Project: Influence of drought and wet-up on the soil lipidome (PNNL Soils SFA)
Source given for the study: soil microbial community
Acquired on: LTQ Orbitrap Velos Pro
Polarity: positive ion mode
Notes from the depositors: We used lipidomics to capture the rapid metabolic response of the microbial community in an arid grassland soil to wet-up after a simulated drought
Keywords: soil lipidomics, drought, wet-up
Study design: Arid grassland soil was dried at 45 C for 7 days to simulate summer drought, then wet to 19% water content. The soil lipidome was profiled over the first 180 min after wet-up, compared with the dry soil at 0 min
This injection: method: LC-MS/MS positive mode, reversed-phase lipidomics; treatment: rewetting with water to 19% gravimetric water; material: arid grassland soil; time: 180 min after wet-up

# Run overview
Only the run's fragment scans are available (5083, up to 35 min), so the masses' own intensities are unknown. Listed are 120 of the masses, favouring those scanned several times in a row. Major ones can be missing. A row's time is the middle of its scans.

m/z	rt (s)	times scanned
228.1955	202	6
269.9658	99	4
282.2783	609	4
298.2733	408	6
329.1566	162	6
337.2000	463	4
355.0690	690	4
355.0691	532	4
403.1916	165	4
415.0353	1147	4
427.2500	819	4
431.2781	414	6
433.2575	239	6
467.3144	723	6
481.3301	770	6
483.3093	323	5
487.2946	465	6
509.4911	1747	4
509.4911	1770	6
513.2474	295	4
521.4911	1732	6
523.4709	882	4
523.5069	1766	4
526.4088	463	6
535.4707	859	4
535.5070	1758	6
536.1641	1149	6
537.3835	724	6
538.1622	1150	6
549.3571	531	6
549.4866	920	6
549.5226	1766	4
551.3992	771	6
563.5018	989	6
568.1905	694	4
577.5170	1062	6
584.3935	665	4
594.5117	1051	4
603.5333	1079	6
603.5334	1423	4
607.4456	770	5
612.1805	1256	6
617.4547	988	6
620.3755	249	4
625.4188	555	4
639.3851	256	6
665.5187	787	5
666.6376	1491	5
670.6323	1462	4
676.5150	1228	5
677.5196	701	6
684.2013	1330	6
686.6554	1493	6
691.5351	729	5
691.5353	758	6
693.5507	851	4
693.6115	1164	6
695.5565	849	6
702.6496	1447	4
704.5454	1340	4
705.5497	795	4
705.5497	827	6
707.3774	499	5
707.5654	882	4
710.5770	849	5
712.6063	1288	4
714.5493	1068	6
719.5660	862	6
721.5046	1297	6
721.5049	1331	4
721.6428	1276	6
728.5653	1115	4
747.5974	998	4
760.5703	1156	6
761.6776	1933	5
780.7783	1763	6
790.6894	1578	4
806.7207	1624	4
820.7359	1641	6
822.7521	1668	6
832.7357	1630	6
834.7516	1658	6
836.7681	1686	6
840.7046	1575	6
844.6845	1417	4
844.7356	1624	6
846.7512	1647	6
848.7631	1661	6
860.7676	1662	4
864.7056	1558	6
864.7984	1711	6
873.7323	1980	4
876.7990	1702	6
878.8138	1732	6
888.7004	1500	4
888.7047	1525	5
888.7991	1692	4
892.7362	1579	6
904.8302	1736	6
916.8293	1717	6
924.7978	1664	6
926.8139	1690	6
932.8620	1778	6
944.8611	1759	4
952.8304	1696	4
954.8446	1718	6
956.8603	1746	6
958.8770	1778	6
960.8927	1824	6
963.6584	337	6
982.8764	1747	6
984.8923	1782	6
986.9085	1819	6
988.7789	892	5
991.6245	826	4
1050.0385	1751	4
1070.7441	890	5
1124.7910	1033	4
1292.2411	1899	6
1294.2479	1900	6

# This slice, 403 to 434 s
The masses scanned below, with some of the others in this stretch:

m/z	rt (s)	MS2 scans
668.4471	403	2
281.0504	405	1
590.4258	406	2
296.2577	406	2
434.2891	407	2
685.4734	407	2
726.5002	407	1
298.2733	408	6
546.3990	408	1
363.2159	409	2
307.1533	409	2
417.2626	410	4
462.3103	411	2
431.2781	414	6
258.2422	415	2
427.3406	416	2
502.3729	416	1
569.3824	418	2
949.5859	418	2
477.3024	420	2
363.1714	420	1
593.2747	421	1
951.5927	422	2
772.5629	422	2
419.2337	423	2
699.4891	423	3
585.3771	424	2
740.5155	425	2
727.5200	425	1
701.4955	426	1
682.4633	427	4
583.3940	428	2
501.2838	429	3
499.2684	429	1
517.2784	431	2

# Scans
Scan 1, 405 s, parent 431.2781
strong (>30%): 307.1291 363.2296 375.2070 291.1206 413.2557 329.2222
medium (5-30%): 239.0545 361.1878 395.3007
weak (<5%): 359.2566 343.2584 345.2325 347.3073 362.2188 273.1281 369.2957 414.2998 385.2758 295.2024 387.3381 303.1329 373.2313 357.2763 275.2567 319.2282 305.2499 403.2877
The ion is C26H39O5+. This scan alone may not settle the call. Some main peaks are unassigned, so the spectrum may be mixed.

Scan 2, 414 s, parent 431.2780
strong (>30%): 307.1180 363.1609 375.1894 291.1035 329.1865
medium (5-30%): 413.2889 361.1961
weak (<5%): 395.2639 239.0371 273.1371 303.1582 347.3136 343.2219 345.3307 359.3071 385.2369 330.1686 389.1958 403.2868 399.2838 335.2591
The ion is C26H39O5+. This scan alone may not settle the call. Some main peaks are unassigned, so the spectrum may be mixed.

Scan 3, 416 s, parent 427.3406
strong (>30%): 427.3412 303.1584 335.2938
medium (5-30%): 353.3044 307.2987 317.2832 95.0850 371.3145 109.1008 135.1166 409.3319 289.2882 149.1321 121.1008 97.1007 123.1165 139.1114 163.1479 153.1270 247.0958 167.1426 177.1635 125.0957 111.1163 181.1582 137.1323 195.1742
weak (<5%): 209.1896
Ion formula probably C25H47O5+. Confidence 0.80.
Peaks: 95.0850 = C7H11+ | 97.1007 = C7H13+ | 109.1008 = C8H13+ | 111.1163 = C8H15+ | 121.1008 = C9H13+ | 123.1165 = C9H15+ | 125.0957 = C8H13O+ | 135.1166 = C10H15+ | 137.1323 = C10H17+ | 139.1114 = C9H15O+ | 149.1321 = C11H17+ | 153.1270 = C10H17O+ | 163.1479 = C12H19+ | 167.1426 = C11H19O+ | 177.1635 = C13H21+ | 181.1582 = C12H21O+ | 195.1742 = C13H23O+ | 209.1896 = C14H25O+ | 289.2882 = C21H37+ loss of C4H10O5 | 307.2987 = C21H39O+ loss of C4H8O4 | 317.2832 = C22H37O+ | 335.2938 = C22H39O2+ loss of C3H8O3 | 353.3044 = C22H41O3+ loss of C3H6O2 | 371.3145 = C22H43O4+ loss of C3H4O | 409.3319 = C25H45O4+ loss of H2O | 427.3412 = precursor

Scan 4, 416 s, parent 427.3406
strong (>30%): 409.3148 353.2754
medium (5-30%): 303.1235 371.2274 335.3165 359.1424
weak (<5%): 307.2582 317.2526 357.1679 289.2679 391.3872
Ion formula probably C25H47O5+. This scan alone may not settle the call. Some main peaks are unassigned, so the spectrum may be mixed.

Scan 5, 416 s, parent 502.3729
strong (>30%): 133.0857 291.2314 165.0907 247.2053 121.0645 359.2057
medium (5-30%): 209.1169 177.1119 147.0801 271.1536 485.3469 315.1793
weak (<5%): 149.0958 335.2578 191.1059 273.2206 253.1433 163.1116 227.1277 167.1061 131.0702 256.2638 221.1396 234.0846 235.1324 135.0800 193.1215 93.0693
[M+NH4]+ of C27H48O7; a weak lead is CCCCCCCCCc1ccc(OCCOCCOCCOCCOCCOCCO)cc1 or something close to it. Confidence 0.52. Class: Benzene and substituted derivatives.
Peaks: 121.0645 = C8H9O+ | 147.0801 = C10H11O+ | 149.0958 = C10H13O+ | 165.0907 = C10H13O2+ | 209.1169 = C12H17O3+ | 247.2053 = C17H27O+ | 271.1536 = C14H23O5+ | 315.1793 = C16H27O6+ loss of C11H25NO | 359.2057 = C18H31O7+ loss of C9H21N | 485.3469 = C27H49O7+ loss of NH3
Ranked candidates for C27H48O7 [M+NH4]+: CCCCCCCCCc1ccc(OCCOCCOCCOCCOCCOCCO)cc1 (37%) | CCCCCCC(C)(C)c1ccc(OCCOCCOCCOCCOCCOCCO)cc1 (29%) | CCC(C)CCC(CC)c1ccc(OCCOCCOCCOCCOCCOCCO)cc1 (4%) | none of these (30%)

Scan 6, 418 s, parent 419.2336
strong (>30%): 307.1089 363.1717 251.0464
[M+H]+ of C24H35O4P; a weak lead is CC(C)(C)c1ccc(OP(=O)(O)Oc2ccccc2C(C)(C)C)c(C(C)(C)C)c1 or something close to it. Confidence 0.50. Class: Organic phosphoric acids and derivatives.
Peaks: 251.0464 = C12H12O4P+ loss of C12H24 | 307.1089 = C16H20O4P+ loss of C8H16 | 363.1717 = C20H28O4P+ loss of C4H8
Ranked candidates for C24H35O4P [M+H]+: CC(C)(C)c1ccc(OP(=O)(O)Oc2ccccc2C(C)(C)C)c(C(C)(C)C)c1 (22%) | CC(C)(C)c1ccc(OP(=O)(O)Oc2ccc(C(C)(C)C)cc2C(C)(C)C)cc1 (in silico) (5%) | none of these (73%)

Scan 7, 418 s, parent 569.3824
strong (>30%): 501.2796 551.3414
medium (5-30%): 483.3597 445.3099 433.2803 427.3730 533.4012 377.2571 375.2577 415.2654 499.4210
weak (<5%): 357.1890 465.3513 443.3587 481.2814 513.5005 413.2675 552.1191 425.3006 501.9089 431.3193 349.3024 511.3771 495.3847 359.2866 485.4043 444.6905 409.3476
The ion is C35H53O6+. This scan alone may not settle the call. Some main peaks are unassigned, so the spectrum may be mixed.

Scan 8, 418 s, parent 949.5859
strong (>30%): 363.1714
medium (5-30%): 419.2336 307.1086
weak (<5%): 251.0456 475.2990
Ion formula probably C56H87O8P2+. Confidence 0.76.
Peaks: 307.1086 = C16H20O4P+ | 363.1714 = C20H28O4P+ | 419.2336 = C24H36O4P+

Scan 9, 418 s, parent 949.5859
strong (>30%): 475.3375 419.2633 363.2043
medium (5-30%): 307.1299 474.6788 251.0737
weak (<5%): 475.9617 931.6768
Ion formula probably C56H87O8P2+. This scan alone may not settle the call.

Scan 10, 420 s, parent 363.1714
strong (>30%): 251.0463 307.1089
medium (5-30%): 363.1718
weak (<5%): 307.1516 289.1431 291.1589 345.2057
Ion formula probably C20H28O4P+. Confidence 0.60. Class: Organic phosphoric acids and derivatives.
Peaks: 251.0463 = C12H12O4P+ loss of C8H16 | 307.1089 = C16H20O4P+ loss of C4H8 | 363.1718 = precursor
Ranked candidates for C20H27O4P [M+H]+: bis(4-tert-butylphenyl) hydrogen phosphate, CC(C)(C)c1ccc(OP(=O)(O)Oc2ccc(C(C)(C)C)cc2)cc1 (17%) | dibutyl (4-phenylphenyl) phosphate, CCCCOP(=O)(OCCCC)Oc1ccc(-c2ccccc2)cc1 (6%) | bis(2-tert-butylphenyl) hydrogen phosphate, CC(C)(C)c1ccccc1OP(=O)(O)Oc1ccccc1C(C)(C)C (3%) | none of these (74%)

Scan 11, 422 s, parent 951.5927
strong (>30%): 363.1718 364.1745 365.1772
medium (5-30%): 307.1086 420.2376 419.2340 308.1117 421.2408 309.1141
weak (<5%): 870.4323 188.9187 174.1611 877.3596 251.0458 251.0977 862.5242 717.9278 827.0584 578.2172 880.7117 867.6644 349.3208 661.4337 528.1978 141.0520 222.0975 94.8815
Ion formula probably C56H87O8P2+. The selected precursor is its M+2 isotope peak. Confidence 0.60.

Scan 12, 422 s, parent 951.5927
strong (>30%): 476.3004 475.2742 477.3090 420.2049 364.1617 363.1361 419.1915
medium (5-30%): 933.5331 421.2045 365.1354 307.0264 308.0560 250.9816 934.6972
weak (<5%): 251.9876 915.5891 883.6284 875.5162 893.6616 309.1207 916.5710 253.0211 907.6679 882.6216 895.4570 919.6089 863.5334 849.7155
Ion formula probably C56H87O8P2+. The selected precursor is its M+2 isotope peak. Confidence 0.53.

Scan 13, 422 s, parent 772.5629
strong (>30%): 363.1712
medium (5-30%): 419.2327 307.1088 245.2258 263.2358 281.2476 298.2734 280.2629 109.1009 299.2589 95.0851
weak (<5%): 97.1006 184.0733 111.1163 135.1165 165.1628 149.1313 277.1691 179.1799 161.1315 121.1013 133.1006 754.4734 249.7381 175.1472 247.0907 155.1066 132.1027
Small ions: 109.1009 C8H13+, 95.0851 C7H11+. No formula scored well. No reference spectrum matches.

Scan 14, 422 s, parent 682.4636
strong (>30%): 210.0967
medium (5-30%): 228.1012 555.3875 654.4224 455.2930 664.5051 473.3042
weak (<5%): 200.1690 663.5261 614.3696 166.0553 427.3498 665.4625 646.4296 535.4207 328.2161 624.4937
[M+H]+ of C36H63N3O9; a weak lead is Enniatin A, CCC(C)C1C(=O)OC(C(C)C)C(=O)N(C)C(C(C)CC)C(=O)OC(C(C)C)C(=O)N(C)C(C(C)CC)C(=O)OC(C(C)C)C(=O)N1C or something close to it. Confidence 0.70. Class: Peptidomimetics. This scan alone may not settle the call.
Peaks: 210.0967 = C7H16NO6+ | 228.1012 = C14H14NO2+ | 455.2930 = C20H43N2O9+ | 555.3875 = C31H55O8+ loss of C5H9N3O

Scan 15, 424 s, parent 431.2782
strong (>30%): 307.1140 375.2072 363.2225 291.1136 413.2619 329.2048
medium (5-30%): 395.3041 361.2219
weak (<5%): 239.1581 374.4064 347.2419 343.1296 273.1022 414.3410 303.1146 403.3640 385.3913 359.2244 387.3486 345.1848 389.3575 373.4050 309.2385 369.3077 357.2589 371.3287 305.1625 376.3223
The ion is C26H39O5+. This scan alone may not settle the call. Some main peaks are unassigned, so the spectrum may be mixed.

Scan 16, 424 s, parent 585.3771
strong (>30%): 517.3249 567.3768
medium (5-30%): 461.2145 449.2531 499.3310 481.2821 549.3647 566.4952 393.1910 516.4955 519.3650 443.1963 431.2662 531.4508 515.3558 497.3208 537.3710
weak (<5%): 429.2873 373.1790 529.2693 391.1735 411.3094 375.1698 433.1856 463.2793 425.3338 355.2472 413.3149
The ion is C35H53O7+. This scan alone may not settle the call. Some main peaks are unassigned, so the spectrum may be mixed.

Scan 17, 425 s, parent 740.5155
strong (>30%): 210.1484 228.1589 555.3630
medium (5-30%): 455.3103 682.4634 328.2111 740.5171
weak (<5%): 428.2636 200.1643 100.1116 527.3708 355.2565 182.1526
Ion formula probably C38H70N5O9+. This ion alone may not settle the call. Confidence 0.76.
Peaks: 200.1643 = C11H22NO2+ | 210.1484 = C12H20NO2+ | 228.1589 = C12H22NO3+ | 428.2636 = C22H38NO7+ | 455.3103 = C24H43N2O6+ | 555.3630 = C29H51N2O8+ loss of C9H19N3O | 682.4634 = C36H64N3O9+ loss of C2H6N2 | 740.5171 = precursor

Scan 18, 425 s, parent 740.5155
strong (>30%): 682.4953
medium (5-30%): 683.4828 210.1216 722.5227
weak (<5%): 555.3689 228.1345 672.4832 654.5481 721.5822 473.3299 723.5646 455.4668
Ion formula probably C38H70N5O9+. This ion alone may not settle the call. Confidence 0.89.
Peaks: 682.4953 = C37H68N3O8+ loss of CH2N2O | 683.4828 = C37H67N2O9+ loss of CH3N3

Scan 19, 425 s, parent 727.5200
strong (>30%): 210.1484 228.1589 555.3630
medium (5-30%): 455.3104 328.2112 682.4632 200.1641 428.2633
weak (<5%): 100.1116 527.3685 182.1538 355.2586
Ion formula probably C38H71N4O9+. Confidence 0.59.
Peaks: 100.1116 = C6H14N+ | 200.1641 = C11H22NO2+ | 210.1484 = C12H20NO2+ | 228.1589 = C12H22NO3+ | 328.2112 = C17H30NO5+ | 428.2633 = C22H38NO7+ | 455.3104 = C24H43N2O6+ | 555.3630 = C29H51N2O8+ loss of C9H20N2O | 682.4632 = C36H64N3O9+ loss of C2H7N

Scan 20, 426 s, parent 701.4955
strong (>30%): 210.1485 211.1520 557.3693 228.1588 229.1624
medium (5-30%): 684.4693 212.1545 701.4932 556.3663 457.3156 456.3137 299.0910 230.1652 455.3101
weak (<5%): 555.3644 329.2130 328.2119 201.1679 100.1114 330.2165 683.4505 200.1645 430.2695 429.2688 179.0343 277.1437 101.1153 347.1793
Likely Enniatin A, CCC(C)C1C(=O)OC(C(C)C)C(=O)N(C)C(C(C)CC)C(=O)OC(C(C)C)C(=O)N(C)C(C(C)CC)C(=O)OC(C(C)C)C(=O)N1C or a close isomer (C36H63N3O9, [M+NH4]+). The selected precursor is its M+2 isotope peak. Confidence 0.72.

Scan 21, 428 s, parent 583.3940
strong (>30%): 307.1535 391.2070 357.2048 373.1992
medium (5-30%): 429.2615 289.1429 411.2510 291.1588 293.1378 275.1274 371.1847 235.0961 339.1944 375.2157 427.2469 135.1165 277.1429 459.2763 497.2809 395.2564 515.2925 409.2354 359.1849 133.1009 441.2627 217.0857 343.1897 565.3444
Small ions: 135.1165 C10H15+, 133.1009 C10H13+. No formula scored well. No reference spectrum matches.

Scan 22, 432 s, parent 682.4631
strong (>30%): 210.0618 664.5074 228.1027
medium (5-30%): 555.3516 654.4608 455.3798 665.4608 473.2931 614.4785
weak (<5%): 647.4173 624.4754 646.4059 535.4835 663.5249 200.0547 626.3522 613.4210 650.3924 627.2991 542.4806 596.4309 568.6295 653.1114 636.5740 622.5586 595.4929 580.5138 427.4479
The ion is C36H64N3O9+. This scan alone may not settle the call.

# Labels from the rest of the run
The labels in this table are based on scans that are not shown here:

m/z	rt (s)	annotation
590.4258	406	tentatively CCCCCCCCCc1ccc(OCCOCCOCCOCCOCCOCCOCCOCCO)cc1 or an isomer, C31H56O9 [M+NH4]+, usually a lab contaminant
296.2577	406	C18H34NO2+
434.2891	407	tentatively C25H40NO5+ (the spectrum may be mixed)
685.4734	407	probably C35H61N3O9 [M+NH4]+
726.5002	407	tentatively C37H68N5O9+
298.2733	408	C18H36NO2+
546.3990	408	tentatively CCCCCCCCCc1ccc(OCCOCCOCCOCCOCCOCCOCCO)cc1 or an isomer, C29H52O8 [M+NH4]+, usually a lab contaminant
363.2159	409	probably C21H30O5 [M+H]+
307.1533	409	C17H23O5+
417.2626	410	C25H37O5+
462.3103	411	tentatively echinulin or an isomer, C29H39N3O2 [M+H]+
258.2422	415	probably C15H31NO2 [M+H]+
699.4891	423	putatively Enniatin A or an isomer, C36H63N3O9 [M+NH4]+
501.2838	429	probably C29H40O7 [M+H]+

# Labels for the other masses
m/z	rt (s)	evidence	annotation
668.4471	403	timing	probably [M+H]+ of the molecule that gives 685.4734 (C35H61N3O9)
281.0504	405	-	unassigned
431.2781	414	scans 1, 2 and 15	probably C26H39O5+ (the spectrum may be mixed)
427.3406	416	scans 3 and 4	tentatively C25H47O5+
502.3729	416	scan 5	tentatively CCCCCCCCCc1ccc(OCCOCCOCCOCCOCCOCCO)cc1 or an isomer, C27H48O7 [M+NH4]+, usually a lab contaminant
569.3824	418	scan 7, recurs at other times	probably C35H53O6+ (the spectrum may be mixed) (perhaps background, or a peak's tail)
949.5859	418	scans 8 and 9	tentatively C56H87O8P2+
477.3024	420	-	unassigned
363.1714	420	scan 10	tentatively C20H28O4P+
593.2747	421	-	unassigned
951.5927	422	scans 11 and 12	perhaps an isotope peak of C56H87O8P2+
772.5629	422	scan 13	unassigned
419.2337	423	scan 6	tentatively CC(C)(C)c1ccc(OP(=O)(O)Oc2ccccc2C(C)(C)C)c(C(C)(C)C)c1 or an isomer, C24H35O4P [M+H]+, usually a lab contaminant
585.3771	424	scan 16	probably C35H53O7+ (the spectrum may be mixed)
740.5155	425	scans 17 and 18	tentatively C38H70N5O9+
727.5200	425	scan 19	tentatively C38H71N4O9+
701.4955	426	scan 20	perhaps an isotope peak of C36H67N4O9+
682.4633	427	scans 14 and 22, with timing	probably [M+H]+ of the molecule that gives 699.4891 (putatively Enniatin A or an isomer)
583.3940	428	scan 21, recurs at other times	unassigned (perhaps background, or a peak's tail)
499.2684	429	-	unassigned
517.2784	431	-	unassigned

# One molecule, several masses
- At 407 s, 2 masses probably come from one molecule, C35H61N3O9: 685.4734 [M+NH4]+ and 668.4471 [M+H]+.
- At 423 s, 2 masses probably come from one molecule, putatively Enniatin A or an isomer (C36H63N3O9): 699.4891 [M+NH4]+ and 682.4633 [M+H]+.